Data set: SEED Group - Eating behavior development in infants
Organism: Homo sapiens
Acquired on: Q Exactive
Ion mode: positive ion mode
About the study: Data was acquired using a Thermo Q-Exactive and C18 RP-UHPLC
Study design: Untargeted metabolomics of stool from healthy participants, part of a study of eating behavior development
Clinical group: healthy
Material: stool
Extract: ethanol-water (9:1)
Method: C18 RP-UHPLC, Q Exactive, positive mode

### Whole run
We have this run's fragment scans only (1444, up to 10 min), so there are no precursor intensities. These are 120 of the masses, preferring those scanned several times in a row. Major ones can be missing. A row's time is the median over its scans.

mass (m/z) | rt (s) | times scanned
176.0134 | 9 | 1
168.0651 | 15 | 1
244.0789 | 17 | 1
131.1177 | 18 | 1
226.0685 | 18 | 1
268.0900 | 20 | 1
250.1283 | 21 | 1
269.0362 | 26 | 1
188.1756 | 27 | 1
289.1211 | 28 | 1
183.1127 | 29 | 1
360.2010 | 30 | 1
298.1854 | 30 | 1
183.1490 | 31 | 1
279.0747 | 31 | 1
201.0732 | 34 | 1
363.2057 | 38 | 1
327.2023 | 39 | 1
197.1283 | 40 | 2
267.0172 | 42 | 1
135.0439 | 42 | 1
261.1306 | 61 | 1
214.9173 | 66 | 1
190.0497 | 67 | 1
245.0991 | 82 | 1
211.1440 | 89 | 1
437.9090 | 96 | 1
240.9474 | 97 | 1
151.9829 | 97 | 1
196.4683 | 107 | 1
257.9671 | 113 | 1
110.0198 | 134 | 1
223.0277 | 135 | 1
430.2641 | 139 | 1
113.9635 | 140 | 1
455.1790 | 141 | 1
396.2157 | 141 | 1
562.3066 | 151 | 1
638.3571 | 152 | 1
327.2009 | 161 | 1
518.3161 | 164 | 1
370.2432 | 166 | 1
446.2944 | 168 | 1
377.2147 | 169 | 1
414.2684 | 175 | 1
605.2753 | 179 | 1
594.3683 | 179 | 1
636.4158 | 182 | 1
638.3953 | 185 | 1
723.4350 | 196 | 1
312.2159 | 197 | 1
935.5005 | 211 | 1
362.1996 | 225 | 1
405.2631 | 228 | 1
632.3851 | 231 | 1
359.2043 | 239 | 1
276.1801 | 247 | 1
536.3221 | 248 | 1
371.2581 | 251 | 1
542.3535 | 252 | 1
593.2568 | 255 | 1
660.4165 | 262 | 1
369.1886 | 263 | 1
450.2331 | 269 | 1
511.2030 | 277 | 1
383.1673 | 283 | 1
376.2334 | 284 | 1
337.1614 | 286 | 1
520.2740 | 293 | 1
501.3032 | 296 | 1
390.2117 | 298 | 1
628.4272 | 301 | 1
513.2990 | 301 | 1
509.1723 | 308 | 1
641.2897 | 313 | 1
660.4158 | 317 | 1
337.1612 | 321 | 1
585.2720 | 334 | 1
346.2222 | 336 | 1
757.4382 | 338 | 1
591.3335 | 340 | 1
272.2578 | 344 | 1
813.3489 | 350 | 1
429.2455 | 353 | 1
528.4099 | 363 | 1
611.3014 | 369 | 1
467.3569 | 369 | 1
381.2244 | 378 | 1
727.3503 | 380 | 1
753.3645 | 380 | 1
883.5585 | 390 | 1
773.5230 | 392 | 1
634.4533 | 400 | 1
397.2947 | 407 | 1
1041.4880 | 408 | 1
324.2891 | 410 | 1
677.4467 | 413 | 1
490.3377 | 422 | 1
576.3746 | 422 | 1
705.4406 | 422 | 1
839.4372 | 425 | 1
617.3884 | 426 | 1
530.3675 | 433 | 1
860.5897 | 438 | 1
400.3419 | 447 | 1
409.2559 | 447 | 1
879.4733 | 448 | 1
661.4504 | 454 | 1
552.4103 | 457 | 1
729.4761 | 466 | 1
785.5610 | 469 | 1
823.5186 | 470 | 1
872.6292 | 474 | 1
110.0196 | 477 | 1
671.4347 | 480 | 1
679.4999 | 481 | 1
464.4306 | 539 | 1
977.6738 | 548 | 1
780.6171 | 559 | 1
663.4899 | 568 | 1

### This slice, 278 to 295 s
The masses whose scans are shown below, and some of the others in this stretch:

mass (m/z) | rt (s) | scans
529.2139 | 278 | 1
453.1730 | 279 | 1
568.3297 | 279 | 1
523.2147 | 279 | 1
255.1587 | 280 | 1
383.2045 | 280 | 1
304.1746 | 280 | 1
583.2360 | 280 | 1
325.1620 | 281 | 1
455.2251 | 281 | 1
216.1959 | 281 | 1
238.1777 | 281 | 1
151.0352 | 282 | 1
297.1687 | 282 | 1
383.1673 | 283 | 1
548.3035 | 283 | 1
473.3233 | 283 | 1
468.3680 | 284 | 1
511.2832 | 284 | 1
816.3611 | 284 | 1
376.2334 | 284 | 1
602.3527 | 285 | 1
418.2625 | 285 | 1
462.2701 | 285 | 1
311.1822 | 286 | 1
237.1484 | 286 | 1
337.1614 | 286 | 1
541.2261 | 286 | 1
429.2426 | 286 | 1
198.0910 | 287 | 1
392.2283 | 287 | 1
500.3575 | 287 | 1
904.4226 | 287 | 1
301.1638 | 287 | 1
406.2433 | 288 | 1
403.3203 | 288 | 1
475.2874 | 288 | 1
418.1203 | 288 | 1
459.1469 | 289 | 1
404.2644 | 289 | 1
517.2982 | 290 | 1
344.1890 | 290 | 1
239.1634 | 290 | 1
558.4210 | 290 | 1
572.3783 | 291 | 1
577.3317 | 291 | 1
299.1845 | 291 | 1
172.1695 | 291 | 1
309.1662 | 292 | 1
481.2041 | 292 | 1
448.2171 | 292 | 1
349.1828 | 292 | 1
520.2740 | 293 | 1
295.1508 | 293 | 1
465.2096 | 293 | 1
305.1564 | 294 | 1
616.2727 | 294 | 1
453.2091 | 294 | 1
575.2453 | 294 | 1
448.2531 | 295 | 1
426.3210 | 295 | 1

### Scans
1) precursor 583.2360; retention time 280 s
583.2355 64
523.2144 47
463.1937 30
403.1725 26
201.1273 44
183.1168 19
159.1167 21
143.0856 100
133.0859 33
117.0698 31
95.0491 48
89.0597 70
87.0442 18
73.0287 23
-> Mass differences fit C2H4O2 to 523.2144, C6H12O6 to 403.1725. Assigned product ions: 523.2144 C24H36NaO11+, 201.1273 C14H17O+, 143.0856 C11H11+, 117.0698 C9H9+, 95.0491 C6H7O+, 89.0597 C4H9O2+. Tentative composition C26H40NaO13+. Estimated probability 0.74.

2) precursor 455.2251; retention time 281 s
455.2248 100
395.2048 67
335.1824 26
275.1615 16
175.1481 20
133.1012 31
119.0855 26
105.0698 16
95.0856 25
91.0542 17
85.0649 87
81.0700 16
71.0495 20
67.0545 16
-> Mass differences fit C2H4O2 to 395.2048, C6H12O6 to 275.1615. C21H36NaO9+; most likely C21H36O9 as [M+Na]+. No structure assigned. Estimated probability 0.78.

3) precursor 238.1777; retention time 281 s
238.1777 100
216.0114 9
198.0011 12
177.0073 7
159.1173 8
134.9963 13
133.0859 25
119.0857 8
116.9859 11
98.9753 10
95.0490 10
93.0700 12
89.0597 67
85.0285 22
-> C12H25NNaO2+; most likely C12H25NO2 as [M+Na]+. No structure assigned. Another ion of the same compound would help confirm this. Estimated probability 0.90.

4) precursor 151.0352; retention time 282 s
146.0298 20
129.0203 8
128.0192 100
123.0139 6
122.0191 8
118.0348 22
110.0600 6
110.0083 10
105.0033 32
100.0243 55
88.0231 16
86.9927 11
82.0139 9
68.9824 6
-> Reads as magnesium adduct ion (MgC5H7N2O2+). A better scan would help confirm this. Estimated probability 0.77.

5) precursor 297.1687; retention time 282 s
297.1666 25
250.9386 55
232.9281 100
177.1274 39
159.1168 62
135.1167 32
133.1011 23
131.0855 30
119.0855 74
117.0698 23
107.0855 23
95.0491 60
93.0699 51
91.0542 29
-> Mass differences fit C6H10O5 to 135.1167. Small ions: 159.1168 C12H15+, 135.1167 C10H15+, 119.0855 C9H11+, 95.0491 C6H7O+, 93.0699 C7H9+.

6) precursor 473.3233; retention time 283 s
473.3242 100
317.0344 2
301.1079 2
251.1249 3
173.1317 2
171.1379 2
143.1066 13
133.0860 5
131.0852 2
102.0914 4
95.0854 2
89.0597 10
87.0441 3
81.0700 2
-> C27H46NaO5+; most likely C27H46O5 as [M+Na]+. No structure assigned. A better scan would help confirm this. Estimated probability 0.85.

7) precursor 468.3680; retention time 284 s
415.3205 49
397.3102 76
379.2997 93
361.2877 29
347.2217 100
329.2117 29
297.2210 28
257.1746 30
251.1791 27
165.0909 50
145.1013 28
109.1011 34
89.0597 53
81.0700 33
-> Elutes with scan 6, and together they fit one molecule, C27H46O5, as [M+Na]+ there and [M+NH4]+ here. The ion is then C27H50NO5+.

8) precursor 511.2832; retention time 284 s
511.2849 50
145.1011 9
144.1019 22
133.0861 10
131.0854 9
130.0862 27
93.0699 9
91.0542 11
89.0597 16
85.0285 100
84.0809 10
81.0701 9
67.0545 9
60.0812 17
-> Small ions: 144.1019 C7H14NO2+, 130.0862 C6H12NO2+, 89.0597 C4H9O2+, 85.0285 C4H5O2+, 60.0812 C3H10N+. Ranked ion formulas (unconfirmed): C26H43N2O6S+, score 0.67.

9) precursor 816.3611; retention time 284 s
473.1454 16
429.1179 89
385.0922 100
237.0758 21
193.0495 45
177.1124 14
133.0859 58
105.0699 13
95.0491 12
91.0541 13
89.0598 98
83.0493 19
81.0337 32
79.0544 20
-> C38H58NO18+; most likely C38H54O18 as [M+NH4]+. No structure assigned. Estimated probability 0.77.

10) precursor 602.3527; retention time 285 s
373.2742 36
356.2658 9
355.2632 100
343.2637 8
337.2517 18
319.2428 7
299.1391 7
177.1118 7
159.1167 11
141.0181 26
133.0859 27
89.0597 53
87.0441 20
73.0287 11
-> Composition C30H52NO11+; not identified further. Estimated probability 0.99. Class: Steroids and steroid derivatives.

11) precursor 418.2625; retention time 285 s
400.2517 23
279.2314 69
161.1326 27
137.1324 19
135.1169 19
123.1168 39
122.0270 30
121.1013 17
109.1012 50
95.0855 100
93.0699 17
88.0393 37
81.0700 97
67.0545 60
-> Mass differences fit H2O to 400.2517. Fragments: 279.2314 C18H31O2+, 95.0855 C7H11+, 81.0700 C6H9+. C21H40NO5S+; most likely C21H39NO5S as [M+H]+. No structure assigned. Estimated probability 0.89.
Chance of each structure for C21H39NO5S [M+H]+:
- CCCCCC(O)C(CC=CCCCCCCCC(=O)O)SCC(N)C(=O)O (in silico) 12%
- something else 88%

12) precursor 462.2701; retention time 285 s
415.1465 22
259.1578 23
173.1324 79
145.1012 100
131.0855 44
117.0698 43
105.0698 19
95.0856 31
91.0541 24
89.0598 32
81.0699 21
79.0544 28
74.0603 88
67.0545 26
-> Tentative composition C22H40NO9+. Another ion of the same compound would help confirm this. Estimated probability 0.76.

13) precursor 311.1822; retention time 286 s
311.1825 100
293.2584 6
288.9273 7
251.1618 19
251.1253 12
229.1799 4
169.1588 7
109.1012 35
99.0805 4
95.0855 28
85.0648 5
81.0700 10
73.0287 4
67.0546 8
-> Mass differences fit C2H4O2 to 251.1618. C15H28NaO5+; most likely C15H28O5 as [M+Na]+. No structure assigned. A better scan would help confirm this. Estimated probability 0.79.

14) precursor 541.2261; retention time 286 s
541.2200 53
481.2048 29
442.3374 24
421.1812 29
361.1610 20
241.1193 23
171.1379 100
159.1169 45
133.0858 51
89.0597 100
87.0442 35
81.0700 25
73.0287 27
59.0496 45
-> Mass differences fit C2H4O2 to 481.2048. Small ions: 171.1379 C10H19O2+, 159.1169 C12H15+, 89.0597 C4H9O2+, 87.0442 C4H7O2+, 59.0496 C3H7O+. Ranked ion formulas (unconfirmed): C24H38NaO12+, score 0.15.

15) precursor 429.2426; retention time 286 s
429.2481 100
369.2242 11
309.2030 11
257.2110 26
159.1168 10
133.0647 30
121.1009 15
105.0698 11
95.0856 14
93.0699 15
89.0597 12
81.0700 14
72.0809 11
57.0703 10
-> Small ions: 121.1009 C9H13+, 95.0856 C7H11+, 93.0699 C7H9+, 89.0597 C4H9O2+, 81.0700 C6H9+.

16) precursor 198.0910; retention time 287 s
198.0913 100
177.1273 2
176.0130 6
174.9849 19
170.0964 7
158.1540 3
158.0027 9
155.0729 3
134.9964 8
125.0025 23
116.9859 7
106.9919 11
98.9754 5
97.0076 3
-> Reads as calcium adduct ion (CaC7H16N3O+). Estimated probability 0.51.

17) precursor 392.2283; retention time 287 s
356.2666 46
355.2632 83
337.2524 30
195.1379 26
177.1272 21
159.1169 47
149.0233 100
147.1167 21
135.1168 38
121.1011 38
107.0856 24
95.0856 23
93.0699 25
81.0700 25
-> Tentative composition C18H34NO8+. A better scan would help confirm this. Estimated probability 0.84.

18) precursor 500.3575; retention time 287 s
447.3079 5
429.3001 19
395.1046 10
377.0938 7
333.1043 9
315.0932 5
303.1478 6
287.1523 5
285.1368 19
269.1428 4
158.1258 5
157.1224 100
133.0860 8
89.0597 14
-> C27H50NO7+; most likely C27H46O7 as [M+NH4]+. No structure assigned. Estimated probability 0.77.

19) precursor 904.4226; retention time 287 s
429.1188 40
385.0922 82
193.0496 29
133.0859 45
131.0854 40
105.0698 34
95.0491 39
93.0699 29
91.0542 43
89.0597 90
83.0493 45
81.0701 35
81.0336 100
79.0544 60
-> Tentative composition C42H66NO20+. Estimated probability 0.68.

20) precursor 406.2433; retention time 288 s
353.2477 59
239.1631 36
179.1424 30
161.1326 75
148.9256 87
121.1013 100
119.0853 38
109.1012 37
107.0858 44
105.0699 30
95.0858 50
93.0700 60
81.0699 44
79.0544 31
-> C19H36NO8+; most likely C19H32O8 as [M+NH4]+. No structure assigned. A better scan would help confirm this. Estimated probability 0.92.

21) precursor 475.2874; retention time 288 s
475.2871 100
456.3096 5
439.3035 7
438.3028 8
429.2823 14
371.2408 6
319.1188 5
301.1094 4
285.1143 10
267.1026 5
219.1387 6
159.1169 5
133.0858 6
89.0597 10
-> Mass differences fit CH2O2 to 429.2823. Small ions: 159.1169 C12H15+, 89.0597 C4H9O2+.

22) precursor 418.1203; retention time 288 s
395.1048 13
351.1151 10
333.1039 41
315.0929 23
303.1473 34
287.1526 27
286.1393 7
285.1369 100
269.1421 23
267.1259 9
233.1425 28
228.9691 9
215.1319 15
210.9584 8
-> Reads as metal adduct ion. Estimated probability 0.57.

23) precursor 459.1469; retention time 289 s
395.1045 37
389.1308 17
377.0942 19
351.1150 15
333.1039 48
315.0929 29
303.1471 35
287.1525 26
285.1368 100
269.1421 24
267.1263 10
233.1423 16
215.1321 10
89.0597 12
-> Small ions: 89.0597 C4H9O2+.

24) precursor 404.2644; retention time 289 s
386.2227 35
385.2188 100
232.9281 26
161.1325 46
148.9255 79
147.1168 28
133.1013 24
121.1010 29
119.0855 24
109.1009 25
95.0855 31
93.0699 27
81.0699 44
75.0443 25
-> Fragments: 161.1325 C12H17+, 121.1010 C9H13+, 95.0855 C7H11+, 81.0699 C6H9+. Tentative composition C20H38NO7+. Estimated probability 0.56.

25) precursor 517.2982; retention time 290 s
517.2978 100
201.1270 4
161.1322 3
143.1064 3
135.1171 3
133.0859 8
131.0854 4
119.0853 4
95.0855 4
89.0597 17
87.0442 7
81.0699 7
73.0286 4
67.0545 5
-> Tentative composition C24H46NaO10+. Another ion of the same compound would help confirm this. Estimated probability 0.74.

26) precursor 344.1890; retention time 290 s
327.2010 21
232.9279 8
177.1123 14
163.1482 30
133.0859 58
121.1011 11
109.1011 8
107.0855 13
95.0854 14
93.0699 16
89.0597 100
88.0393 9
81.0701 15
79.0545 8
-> Tentative composition C17H30NO4S+. Estimated probability 0.63.

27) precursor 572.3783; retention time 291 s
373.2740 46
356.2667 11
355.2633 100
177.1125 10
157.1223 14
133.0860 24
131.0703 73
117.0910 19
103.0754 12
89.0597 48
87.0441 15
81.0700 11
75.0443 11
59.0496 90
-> C30H54NO9+; most likely C30H50O9 as [M+NH4]+. No structure assigned. Estimated probability 0.88. Class: Steroids and steroid derivatives. A better scan would help confirm this.
Chance of each structure for C30H50O9 [M+NH4]+:
- CC(CCC(=O)O)C1CCC2C3C(O)CC4CC(OC5OC(C)C(O)C(O)C5O)CCC4(C)C3CC(O)C12C (in silico) 10%
- CC(CCC(=O)OCC(O)C(O)C(O)C(O)CO)C1CCC2=C3CCC4CC(O)CCC4(C)C3CC(O)C21C 4%
- something else 86%

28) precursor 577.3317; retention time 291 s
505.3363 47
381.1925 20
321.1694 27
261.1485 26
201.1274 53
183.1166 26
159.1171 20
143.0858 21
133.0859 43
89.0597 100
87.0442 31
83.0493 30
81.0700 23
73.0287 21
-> Appears at about the same time as scan 27, and together they fit one molecule, C30H50O9, as [M+NH4]+ there and [M+Na]+ here. That would make the ion C30H50NaO9+.

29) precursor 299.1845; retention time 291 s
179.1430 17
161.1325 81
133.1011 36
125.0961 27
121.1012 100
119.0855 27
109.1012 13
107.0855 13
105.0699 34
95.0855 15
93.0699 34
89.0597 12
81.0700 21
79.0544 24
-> C16H27O5+; most likely C16H26O5 as [M+H]+. No structure assigned. Estimated probability 0.75.

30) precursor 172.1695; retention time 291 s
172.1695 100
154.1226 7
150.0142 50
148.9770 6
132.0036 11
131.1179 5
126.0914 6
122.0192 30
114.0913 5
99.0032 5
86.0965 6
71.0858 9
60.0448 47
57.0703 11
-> Assigned ions: 71.0858 C5H11+, 60.0448 C2H6NO+, 57.0703 C4H9+. C10H22NO+; most likely C10H21NO as [M+H]+. No structure assigned.

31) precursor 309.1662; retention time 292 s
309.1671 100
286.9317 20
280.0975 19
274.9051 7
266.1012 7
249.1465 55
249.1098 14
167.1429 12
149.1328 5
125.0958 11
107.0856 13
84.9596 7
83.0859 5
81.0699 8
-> Tentative composition C15H26NaO5+. A better scan would help confirm this. Estimated probability 0.64.

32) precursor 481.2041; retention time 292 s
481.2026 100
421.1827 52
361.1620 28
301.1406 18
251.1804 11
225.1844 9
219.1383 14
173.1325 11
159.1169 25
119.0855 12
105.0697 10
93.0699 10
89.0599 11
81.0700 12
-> Mass differences fit C2H4O2 to 421.1827, C6H12O6 to 301.1406. Assigned ions: 421.1827 C20H30NaO8+, 361.1620 C18H26NaO6+, 159.1169 C12H15+. C22H34NaO10+; most likely C22H34O10 as [M+Na]+. No structure assigned. Estimated probability 0.82.

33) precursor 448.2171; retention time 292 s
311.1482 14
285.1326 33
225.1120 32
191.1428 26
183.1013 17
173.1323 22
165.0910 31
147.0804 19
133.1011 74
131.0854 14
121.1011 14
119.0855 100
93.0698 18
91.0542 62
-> C20H34NO10+; most likely C20H30O10 as [M+NH4]+. No structure assigned. Estimated probability 0.81.
Chance of each structure for C20H30O10 [M+NH4]+:
- CC(=O)OC(C)CC(CC(CC1CC(OC(C)=O)CC(=O)O1)OC(C)=O)OC(C)=O 29%
- CC(=O)OCC1C(COC(C)=O)C(COC(C)=O)C(COC(C)=O)C1COC(C)=O 3%
- something else 68%

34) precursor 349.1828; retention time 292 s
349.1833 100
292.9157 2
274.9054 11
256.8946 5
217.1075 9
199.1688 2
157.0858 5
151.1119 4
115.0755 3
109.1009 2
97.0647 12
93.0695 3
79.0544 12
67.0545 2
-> [M+Na]+ of C14H30O8, probably heptaethylene glycol, OCCOCCOCCOCCOCCOCCOCCO. Another ion of the same compound would help confirm this. Estimated probability 0.88.

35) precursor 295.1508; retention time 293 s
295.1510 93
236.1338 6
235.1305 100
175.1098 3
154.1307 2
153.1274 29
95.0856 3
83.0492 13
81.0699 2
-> Mass differences fit C2H4O2 to 235.1305. C14H24NaO5+; most likely C14H24O5 as [M+Na]+. No structure assigned. A better scan would help confirm this. Estimated probability 0.87.
Chance of each structure for C14H24O5 [M+Na]+:
- CC(=O)OC1CC(C(C)(C)O)C(OC(C)=O)CC1C 26%
- CC(=O)OCC(C)C1OCC(OC(C)=O)C(C)C1C 4%
- CCC1(C(C)C)OC(OC(C)=O)C(OC(C)=O)C1C 4%
- [(3R,4S)-2-acetyloxy-4,5,5-triethyloxolan-3-yl] acetate, CCC1C(OC(C)=O)C(OC(C)=O)OC1(CC)CC 3%
- something else 63%

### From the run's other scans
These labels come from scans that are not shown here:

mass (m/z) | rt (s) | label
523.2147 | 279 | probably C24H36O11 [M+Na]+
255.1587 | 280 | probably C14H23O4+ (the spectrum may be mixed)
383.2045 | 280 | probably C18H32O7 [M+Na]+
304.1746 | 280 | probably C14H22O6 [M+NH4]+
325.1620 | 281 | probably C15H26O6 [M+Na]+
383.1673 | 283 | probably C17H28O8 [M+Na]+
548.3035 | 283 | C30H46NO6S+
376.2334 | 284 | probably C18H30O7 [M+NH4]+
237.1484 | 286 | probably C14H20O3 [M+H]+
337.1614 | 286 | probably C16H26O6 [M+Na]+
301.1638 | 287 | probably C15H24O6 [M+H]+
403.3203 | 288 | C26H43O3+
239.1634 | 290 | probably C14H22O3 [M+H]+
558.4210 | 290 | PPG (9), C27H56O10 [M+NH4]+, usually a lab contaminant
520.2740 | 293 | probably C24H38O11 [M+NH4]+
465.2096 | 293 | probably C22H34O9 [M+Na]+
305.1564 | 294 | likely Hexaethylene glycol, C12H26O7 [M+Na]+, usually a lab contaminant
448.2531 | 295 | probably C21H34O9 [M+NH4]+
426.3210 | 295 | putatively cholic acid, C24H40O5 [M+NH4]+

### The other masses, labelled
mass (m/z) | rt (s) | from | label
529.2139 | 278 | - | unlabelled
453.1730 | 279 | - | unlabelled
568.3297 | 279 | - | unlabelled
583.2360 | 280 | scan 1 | tentatively C26H40NaO13+
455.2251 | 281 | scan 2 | probably C21H36O9 [M+Na]+
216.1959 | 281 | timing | probably [M+H]+ of the molecule that gives 238.1777 (C12H25NO2)
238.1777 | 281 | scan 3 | probably C12H25NO2 [M+Na]+
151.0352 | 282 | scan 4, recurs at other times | probably a magnesium adduct ion (perhaps background, or a peak's tail)
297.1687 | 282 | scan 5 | unlabelled
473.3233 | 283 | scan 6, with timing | probably [M+Na]+ of the molecule that gives 468.3680 (C27H46O5)
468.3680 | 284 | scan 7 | probably C27H46O5 [M+NH4]+
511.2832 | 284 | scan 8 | unlabelled
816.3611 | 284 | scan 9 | probably C38H54O18 [M+NH4]+
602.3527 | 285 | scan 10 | C30H52NO11+
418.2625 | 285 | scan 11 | probably C21H39NO5S [M+H]+
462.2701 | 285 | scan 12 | tentatively C22H40NO9+
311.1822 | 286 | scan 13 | probably C15H28O5 [M+Na]+
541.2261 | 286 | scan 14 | unlabelled
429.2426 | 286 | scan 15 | unlabelled
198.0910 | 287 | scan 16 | probably a calcium adduct ion
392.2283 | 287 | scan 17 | tentatively C18H34NO8+
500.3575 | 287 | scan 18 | probably C27H46O7 [M+NH4]+
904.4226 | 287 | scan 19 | tentatively C42H66NO20+
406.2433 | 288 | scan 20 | probably C19H32O8 [M+NH4]+
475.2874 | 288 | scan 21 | unlabelled
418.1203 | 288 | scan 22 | probably a metal adduct ion
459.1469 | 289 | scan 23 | unlabelled
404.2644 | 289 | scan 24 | tentatively C20H38NO7+
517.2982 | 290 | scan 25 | tentatively C24H46NaO10+
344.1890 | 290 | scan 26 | tentatively C17H30NO4S+
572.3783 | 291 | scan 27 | probably C30H50O9 [M+NH4]+
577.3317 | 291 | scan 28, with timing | probably [M+Na]+ of the molecule that gives 572.3783 (C30H50O9)
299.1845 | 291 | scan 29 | probably C16H26O5 [M+H]+
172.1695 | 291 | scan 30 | probably C10H21NO [M+H]+
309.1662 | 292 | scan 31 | tentatively C15H26NaO5+
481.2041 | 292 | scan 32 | probably C22H34O10 [M+Na]+
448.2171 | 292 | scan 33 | probably C20H30O10 [M+NH4]+
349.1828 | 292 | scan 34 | likely heptaethylene glycol, C14H30O8 [M+Na]+, usually a lab contaminant
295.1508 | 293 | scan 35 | probably C14H24O5 [M+Na]+
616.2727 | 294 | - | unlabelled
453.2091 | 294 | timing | probably [M+Na]+ of the molecule that gives 448.2531 (C21H34O9)
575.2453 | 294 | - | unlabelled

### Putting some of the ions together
- At 281 s, 2 masses probably come from one molecule, C12H25NO2: 238.1777 [M+Na]+ and 216.1959 [M+H]+.
- At 284 s, 2 masses probably come from one molecule, C27H46O5: 468.3680 [M+NH4]+ and 473.3233 [M+Na]+.
- At 291 s, 2 masses probably come from one molecule, C30H50O9: 572.3783 [M+NH4]+ and 577.3317 [M+Na]+.
- At 295 s, 2 masses probably come from one molecule, C21H34O9: 448.2531 [M+NH4]+ and 453.2091 [M+Na]+.